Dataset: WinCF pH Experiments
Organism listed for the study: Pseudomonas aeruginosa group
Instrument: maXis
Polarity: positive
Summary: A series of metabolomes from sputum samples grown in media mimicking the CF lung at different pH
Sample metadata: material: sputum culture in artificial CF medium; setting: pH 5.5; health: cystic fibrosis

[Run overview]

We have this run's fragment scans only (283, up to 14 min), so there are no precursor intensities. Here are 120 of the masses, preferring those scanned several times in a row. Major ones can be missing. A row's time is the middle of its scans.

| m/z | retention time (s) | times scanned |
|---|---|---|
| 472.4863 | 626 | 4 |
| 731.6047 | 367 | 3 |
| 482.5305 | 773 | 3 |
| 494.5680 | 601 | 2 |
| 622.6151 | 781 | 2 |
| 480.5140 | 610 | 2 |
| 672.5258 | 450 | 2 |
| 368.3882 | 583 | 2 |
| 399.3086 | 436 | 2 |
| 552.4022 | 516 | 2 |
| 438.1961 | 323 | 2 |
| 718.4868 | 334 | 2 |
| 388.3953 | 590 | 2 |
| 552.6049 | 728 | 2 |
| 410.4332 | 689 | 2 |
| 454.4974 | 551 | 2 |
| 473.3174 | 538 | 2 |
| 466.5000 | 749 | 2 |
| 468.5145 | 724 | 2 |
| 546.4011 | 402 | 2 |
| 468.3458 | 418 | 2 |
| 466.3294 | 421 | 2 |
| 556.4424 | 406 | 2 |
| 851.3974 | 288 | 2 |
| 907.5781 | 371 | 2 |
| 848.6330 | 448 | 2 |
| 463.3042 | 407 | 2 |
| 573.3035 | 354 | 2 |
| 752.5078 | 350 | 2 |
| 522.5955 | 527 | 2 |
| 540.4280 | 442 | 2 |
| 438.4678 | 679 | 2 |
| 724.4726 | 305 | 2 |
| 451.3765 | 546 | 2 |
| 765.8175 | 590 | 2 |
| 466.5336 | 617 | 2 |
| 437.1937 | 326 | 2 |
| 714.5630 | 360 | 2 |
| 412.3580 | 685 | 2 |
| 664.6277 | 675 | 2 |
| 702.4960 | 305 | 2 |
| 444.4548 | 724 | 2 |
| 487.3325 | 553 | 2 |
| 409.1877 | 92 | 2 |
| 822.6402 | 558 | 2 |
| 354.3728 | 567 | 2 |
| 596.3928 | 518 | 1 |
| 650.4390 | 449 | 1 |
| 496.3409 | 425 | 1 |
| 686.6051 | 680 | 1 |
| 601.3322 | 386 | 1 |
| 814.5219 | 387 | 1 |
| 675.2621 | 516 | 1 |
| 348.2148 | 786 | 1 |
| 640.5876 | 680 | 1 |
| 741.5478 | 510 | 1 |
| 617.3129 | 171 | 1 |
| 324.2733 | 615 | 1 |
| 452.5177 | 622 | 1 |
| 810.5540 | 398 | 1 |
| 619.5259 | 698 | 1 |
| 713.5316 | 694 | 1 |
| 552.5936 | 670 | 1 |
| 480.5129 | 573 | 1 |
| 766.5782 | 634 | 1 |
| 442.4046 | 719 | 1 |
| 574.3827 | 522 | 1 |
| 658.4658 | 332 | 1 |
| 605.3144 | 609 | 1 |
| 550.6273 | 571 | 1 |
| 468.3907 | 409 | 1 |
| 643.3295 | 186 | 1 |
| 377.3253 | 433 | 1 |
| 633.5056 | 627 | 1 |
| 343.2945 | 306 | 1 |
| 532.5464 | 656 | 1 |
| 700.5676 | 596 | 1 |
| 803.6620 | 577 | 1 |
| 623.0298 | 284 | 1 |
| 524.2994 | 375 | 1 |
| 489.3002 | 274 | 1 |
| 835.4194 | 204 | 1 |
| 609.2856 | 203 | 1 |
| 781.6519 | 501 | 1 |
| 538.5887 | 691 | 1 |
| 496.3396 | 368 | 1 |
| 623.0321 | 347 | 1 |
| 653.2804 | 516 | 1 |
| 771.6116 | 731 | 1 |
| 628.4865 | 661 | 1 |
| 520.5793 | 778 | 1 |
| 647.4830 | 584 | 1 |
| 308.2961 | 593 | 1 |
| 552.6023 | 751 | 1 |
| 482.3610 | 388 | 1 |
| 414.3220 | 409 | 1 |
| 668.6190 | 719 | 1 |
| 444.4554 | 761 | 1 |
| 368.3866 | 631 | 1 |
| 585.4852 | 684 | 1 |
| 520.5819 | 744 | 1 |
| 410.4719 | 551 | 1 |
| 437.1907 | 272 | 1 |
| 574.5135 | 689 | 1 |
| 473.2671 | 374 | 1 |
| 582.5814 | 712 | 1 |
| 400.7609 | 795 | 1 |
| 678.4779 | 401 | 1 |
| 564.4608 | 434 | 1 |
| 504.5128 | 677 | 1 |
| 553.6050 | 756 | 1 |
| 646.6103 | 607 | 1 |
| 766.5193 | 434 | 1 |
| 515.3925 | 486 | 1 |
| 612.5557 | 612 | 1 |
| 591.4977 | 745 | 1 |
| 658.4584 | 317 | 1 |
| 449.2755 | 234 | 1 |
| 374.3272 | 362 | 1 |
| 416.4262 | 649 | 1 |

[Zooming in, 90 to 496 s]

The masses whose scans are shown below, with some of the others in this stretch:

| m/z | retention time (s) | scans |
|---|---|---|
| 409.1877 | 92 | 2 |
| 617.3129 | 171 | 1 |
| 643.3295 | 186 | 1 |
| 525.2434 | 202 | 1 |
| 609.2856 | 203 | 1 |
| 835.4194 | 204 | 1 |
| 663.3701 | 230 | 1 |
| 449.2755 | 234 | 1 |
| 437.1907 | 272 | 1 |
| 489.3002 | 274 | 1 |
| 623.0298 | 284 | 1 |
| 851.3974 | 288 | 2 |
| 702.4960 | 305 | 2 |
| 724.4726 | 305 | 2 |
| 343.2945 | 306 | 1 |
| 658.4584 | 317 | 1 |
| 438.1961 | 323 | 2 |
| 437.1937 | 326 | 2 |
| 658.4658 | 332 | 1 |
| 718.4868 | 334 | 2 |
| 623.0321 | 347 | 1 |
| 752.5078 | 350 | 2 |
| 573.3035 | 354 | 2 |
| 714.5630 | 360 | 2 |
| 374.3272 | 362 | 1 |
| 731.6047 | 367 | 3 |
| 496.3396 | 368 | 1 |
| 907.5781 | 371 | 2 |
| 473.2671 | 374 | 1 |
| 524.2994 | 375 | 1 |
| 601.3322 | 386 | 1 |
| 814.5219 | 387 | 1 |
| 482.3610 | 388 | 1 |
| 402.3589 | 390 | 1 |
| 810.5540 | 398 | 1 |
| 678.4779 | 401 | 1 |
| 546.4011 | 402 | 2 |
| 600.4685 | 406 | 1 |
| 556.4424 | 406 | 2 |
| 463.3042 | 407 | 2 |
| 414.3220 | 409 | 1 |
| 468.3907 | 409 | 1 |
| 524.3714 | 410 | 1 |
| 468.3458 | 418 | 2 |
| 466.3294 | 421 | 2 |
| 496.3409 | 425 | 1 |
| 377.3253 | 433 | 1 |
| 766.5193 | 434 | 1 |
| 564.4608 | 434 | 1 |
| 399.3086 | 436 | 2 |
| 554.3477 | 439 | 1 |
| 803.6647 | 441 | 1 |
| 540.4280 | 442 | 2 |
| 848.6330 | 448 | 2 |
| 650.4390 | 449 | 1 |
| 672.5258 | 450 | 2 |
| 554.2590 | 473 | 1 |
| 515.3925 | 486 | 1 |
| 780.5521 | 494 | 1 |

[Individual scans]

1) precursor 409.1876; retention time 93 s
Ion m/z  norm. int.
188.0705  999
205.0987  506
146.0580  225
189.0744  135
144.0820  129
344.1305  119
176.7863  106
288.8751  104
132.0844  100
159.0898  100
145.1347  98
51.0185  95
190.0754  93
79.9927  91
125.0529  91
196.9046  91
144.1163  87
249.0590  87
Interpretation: Composition C22H25N4O4+; not identified further. This scan alone may not settle the call.
Peak assignments: 188.0705 C11H10NO2+

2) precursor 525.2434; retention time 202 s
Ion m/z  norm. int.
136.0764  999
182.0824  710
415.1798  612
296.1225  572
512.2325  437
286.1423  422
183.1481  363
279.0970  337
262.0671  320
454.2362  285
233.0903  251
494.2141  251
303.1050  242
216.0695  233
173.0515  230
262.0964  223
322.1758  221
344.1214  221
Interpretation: By mass alone: 136.0764 C8H10NO+.

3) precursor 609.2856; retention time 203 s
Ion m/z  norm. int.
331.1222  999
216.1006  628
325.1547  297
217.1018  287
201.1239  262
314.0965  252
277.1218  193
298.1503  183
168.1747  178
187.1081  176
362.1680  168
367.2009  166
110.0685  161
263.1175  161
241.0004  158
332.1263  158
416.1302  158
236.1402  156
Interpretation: By mass alone: 168.1747 C11H22N+.

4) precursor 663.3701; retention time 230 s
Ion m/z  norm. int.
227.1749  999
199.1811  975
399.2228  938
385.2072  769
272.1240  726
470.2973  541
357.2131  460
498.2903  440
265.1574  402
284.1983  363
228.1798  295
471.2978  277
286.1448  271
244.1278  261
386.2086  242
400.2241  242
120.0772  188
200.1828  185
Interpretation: Likely formula C32H50N6O9 ([M+H]+, ion C32H51N6O9+).
Peak assignments: 120.0772 C3H10N3O2+; 199.1811 C11H23N2O+; 227.1749 C12H23N2O2+; 265.1574 C19H21O+; 272.1240 C11H18N3O5+; 286.1448 C17H20NO3+; 385.2072 C17H29N4O6+; 399.2228 C18H31N4O6+; 470.2973 C22H40N5O6+; 498.2903 C23H40N5O7+

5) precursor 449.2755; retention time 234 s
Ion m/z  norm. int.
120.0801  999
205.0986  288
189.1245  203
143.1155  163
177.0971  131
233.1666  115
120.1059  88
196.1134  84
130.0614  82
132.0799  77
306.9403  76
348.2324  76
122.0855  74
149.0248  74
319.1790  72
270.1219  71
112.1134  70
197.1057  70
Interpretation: By mass alone: 132.0799 C9H10N+, 120.0801 C8H10N+.

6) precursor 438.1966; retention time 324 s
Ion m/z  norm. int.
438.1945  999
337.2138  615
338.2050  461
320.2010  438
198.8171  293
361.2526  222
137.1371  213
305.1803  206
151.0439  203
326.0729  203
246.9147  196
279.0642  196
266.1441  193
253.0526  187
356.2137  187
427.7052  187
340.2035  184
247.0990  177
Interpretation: Tentative composition C24H30NaO6+. The selected precursor is its M+1 isotope peak.

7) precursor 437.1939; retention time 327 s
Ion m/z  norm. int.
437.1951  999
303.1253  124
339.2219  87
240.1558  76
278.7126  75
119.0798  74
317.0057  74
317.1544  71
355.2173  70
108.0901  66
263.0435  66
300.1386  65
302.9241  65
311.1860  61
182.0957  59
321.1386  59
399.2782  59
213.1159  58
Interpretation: Tentative composition C24H30NaO6+. This scan alone may not settle the call.

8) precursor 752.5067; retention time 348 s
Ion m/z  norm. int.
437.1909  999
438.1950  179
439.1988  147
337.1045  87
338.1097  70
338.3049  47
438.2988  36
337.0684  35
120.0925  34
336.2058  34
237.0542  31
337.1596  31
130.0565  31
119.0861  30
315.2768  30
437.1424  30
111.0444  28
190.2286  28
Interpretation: Tentative formulas, best first: C38H75NO11P+ 0.11.

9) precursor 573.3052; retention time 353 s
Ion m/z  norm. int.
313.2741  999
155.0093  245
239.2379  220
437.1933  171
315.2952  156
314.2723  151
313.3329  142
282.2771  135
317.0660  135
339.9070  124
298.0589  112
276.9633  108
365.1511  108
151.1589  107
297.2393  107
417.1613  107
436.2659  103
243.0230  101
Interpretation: Tentatively the lipid LPI 16:0 (C25H49O12P, [M+H]+). This scan alone may not settle the call.
Peak assignments: 155.0093 C3H8O5P+; 239.2379 C16H31O+; 298.0589 C13H15O6P+•; 313.2741 C19H37O3+

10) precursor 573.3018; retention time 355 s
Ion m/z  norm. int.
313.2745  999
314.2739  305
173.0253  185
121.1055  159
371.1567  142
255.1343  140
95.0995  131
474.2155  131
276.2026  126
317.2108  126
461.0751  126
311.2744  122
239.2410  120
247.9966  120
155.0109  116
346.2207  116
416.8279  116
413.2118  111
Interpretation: Tentatively the lipid LPI 16:0 (C25H49O12P, [M+H]+).

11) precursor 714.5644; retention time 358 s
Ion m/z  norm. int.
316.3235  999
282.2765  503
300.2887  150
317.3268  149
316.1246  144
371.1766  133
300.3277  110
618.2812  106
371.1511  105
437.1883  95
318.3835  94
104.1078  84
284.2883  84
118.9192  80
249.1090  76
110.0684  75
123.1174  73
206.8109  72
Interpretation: By mass alone: 123.1174 C9H15+, 104.1078 C5H14NO+.

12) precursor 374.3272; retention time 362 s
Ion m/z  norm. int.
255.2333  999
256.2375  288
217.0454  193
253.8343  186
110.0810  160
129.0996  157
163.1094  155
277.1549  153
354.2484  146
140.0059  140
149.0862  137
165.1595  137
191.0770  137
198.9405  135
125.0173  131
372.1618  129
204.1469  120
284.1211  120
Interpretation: Tentative composition C21H44NO4+. Some main peaks are unassigned, so the spectrum may be mixed.

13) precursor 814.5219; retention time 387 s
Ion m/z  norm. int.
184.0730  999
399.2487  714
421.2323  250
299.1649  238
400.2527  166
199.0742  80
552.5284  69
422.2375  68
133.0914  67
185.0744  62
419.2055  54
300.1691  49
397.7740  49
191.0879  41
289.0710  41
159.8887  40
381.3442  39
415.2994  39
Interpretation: Tentative composition C43H77NO11P+.
Peak assignments: 184.0730 C5H15NO4P+; 199.0742 C13H11O2+; 289.0710 C15H13O6+; 299.1649 C19H23O3+; 399.2487 C18H40O7P+; 421.2323 C20H38O7P+

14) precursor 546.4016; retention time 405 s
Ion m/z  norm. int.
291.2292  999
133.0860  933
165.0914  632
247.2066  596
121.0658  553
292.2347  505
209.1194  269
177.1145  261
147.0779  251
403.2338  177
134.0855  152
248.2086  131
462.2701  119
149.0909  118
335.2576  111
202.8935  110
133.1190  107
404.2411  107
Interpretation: Composition C29H56NO8+; not identified further. This scan alone may not settle the call.

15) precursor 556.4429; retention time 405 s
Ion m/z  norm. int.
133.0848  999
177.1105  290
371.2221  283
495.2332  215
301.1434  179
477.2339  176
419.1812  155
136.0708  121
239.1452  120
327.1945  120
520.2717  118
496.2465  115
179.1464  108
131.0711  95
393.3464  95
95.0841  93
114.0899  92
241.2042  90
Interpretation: Likely formula C28H58O9 ([M+NH4]+, ion C28H62NO9+).

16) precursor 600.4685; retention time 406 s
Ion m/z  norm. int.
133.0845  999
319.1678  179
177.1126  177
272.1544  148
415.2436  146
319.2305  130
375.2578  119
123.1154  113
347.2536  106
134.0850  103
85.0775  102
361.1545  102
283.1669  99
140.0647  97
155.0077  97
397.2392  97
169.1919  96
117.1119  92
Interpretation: Composition C30H66NO10+; not identified further. This scan alone may not settle the call.

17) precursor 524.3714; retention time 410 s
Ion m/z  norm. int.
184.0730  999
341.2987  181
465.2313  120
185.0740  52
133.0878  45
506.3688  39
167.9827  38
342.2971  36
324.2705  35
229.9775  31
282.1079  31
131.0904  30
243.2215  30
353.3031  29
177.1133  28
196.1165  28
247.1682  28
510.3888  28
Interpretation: Composition C26H55NO7P+; not identified further. Class: Glycerophospholipids.
Peak assignments: 184.0730 C5H15NO4P+

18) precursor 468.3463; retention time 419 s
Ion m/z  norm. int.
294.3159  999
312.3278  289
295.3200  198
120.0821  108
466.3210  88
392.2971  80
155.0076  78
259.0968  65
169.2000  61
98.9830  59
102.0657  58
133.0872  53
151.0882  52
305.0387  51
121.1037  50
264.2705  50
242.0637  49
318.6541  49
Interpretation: Tentative composition C23H51NO6P+. This scan alone may not settle the call.
Peak assignments: 98.9830 H4O4P+; 294.3159 C20H40N+; 312.3278 C20H42NO+

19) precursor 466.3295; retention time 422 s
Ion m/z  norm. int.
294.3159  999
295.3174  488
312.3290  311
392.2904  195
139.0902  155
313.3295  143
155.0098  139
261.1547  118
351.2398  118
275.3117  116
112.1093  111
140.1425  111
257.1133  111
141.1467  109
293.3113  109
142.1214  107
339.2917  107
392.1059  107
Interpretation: Tentatively the lipid LPE O-18:1 (C23H48NO6P, [M+H]+).

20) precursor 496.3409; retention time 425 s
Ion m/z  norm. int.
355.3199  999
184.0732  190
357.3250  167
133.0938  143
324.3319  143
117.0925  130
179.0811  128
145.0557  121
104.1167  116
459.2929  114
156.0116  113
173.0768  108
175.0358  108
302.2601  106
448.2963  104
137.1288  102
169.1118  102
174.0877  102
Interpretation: Tentative composition C24H51NO7P+. Class: Glycerophospholipids.
Peak assignments: 175.0358 C3H12O6P+; 184.0732 C5H15NO4P+; 355.3199 C22H43O3+

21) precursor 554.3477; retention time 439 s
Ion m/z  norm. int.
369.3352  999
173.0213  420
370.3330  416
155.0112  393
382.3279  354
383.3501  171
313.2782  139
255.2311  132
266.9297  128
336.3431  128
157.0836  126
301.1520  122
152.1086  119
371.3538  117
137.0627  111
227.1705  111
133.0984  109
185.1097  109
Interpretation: Tentative composition C26H53NO9P+. This scan alone may not settle the call.
Peak assignments: 155.0112 C3H8O5P+; 173.0213 C3H10O6P+; 255.2311 C16H31O2+; 301.1520 C14H23NO6+•; 369.3352 C23H45O3+; 370.3330 C22H44NO3+; 371.3538 C23H47O3+; 383.3501 C24H47O3+

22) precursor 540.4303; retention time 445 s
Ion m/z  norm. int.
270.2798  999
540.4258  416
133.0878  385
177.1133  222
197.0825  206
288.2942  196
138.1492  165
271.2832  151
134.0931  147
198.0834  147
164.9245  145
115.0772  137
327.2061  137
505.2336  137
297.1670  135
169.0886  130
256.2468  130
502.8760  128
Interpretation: Unknown.

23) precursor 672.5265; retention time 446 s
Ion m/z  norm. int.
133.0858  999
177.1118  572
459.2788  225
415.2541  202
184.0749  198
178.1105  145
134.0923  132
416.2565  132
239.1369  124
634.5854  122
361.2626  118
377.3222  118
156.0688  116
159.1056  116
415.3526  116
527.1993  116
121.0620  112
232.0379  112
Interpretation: Tentative composition C34H74NO11+.
Chance of each structure for C34H70O11 [M+NH4]+: CCCCCCCCCCCCCCOCCOCCOCCOCCOCCOCCOCCOCCOCCOCCO, p=15%; CCCCCCCOCCOCCOCCOCCOCCOCCOCCOCCOCCOCCOCCCCCCC, p=8%; CCCCCCCCOCCOCCOCCOCCOCCOCCOCCOCCOCCOCCOCCCCCC, p=4%; something else, p=73%
Peak assignments: 133.0858 C6H13O3+; 177.1118 C8H17O4+; 184.0749 C12H10NO+; 361.2626 C22H35NO3+•; 415.2541 C18H39O10+; 459.2788 C20H43O11+

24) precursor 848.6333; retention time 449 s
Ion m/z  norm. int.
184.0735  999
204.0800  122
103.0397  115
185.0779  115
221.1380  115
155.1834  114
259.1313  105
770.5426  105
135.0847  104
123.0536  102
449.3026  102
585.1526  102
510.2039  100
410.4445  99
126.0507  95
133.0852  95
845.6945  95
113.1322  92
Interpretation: By mass alone: 113.1322 C8H17+, 103.0397 C4H7O3+.

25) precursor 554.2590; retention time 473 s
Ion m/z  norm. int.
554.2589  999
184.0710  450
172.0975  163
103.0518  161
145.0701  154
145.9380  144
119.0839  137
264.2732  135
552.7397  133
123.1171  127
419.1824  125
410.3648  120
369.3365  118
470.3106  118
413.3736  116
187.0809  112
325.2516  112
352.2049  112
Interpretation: By mass alone: 172.0975 C8H14NO3+, 123.1171 C9H15+.

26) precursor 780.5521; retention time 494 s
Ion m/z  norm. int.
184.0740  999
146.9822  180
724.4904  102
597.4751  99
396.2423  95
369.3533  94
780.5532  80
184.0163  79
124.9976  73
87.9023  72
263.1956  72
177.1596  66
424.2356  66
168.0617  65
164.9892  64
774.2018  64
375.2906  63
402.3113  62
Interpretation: Likely formula C44H78NO8P ([M+H]+, ion C44H79NO8P+). Class: Glycerophospholipids.
Peak assignments: 184.0163 C7H7NO3P+; 184.0740 C5H15NO4P+; 369.3533 C27H45+; 375.2906 C24H39O3+; 402.3113 C22H45NO3P+; 724.4904 C40H71NO8P+; 780.5532 precursor

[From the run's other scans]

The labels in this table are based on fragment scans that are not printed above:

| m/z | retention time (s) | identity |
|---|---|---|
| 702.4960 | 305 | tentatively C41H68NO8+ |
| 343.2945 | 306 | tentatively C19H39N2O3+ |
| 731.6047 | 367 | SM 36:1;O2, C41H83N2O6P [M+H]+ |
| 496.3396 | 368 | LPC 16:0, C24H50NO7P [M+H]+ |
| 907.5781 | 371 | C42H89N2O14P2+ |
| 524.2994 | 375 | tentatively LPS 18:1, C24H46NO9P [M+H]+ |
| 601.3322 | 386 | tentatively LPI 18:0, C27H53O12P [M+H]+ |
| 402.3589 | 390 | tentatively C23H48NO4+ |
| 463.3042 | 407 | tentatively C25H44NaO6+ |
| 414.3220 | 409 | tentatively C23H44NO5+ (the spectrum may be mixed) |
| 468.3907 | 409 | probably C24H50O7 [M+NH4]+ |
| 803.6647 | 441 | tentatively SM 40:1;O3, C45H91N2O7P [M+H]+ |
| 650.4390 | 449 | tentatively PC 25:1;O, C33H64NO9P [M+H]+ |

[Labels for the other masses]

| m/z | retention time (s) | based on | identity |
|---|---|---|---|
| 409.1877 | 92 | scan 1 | probably C22H25N4O4+ |
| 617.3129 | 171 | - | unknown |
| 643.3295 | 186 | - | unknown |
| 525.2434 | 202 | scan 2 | unknown |
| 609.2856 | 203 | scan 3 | unknown |
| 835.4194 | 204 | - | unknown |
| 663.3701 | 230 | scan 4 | probably C32H50N6O9 [M+H]+ |
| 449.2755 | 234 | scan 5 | unknown |
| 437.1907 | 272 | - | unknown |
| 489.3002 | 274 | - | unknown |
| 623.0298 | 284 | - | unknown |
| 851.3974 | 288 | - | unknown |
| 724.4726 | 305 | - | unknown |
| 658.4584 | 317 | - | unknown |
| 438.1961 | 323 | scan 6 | perhaps an isotope peak of C24H30NaO6+ |
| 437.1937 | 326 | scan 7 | tentatively C24H30NaO6+ |
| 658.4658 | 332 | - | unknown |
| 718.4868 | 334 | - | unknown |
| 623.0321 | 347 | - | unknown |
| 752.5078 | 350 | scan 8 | unknown |
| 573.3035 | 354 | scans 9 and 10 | tentatively LPI 16:0, C25H49O12P [M+H]+ |
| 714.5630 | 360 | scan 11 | unknown |
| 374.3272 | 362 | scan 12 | tentatively C21H44NO4+ (the spectrum may be mixed) |
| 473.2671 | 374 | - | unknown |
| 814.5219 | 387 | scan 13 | tentatively C43H77NO11P+ |
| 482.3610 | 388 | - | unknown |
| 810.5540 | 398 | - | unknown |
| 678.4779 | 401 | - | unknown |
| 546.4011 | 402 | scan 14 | probably C29H56NO8+ |
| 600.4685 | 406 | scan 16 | probably C30H66NO10+ |
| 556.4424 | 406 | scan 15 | probably C28H58O9 [M+NH4]+ |
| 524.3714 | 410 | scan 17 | C26H55NO7P+ |
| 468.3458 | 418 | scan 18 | tentatively C23H51NO6P+ |
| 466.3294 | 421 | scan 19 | tentatively LPE O-18:1, C23H48NO6P [M+H]+ |
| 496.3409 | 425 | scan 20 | tentatively C24H51NO7P+ |
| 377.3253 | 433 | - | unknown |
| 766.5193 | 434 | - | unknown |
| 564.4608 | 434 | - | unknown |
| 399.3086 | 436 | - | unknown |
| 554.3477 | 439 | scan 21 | tentatively C26H53NO9P+ |
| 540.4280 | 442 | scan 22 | unknown |
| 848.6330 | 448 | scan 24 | unknown |
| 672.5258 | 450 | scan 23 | tentatively C34H74NO11+ |
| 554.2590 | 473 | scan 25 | unknown |
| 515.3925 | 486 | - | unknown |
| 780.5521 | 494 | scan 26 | probably C44H78NO8P [M+H]+ |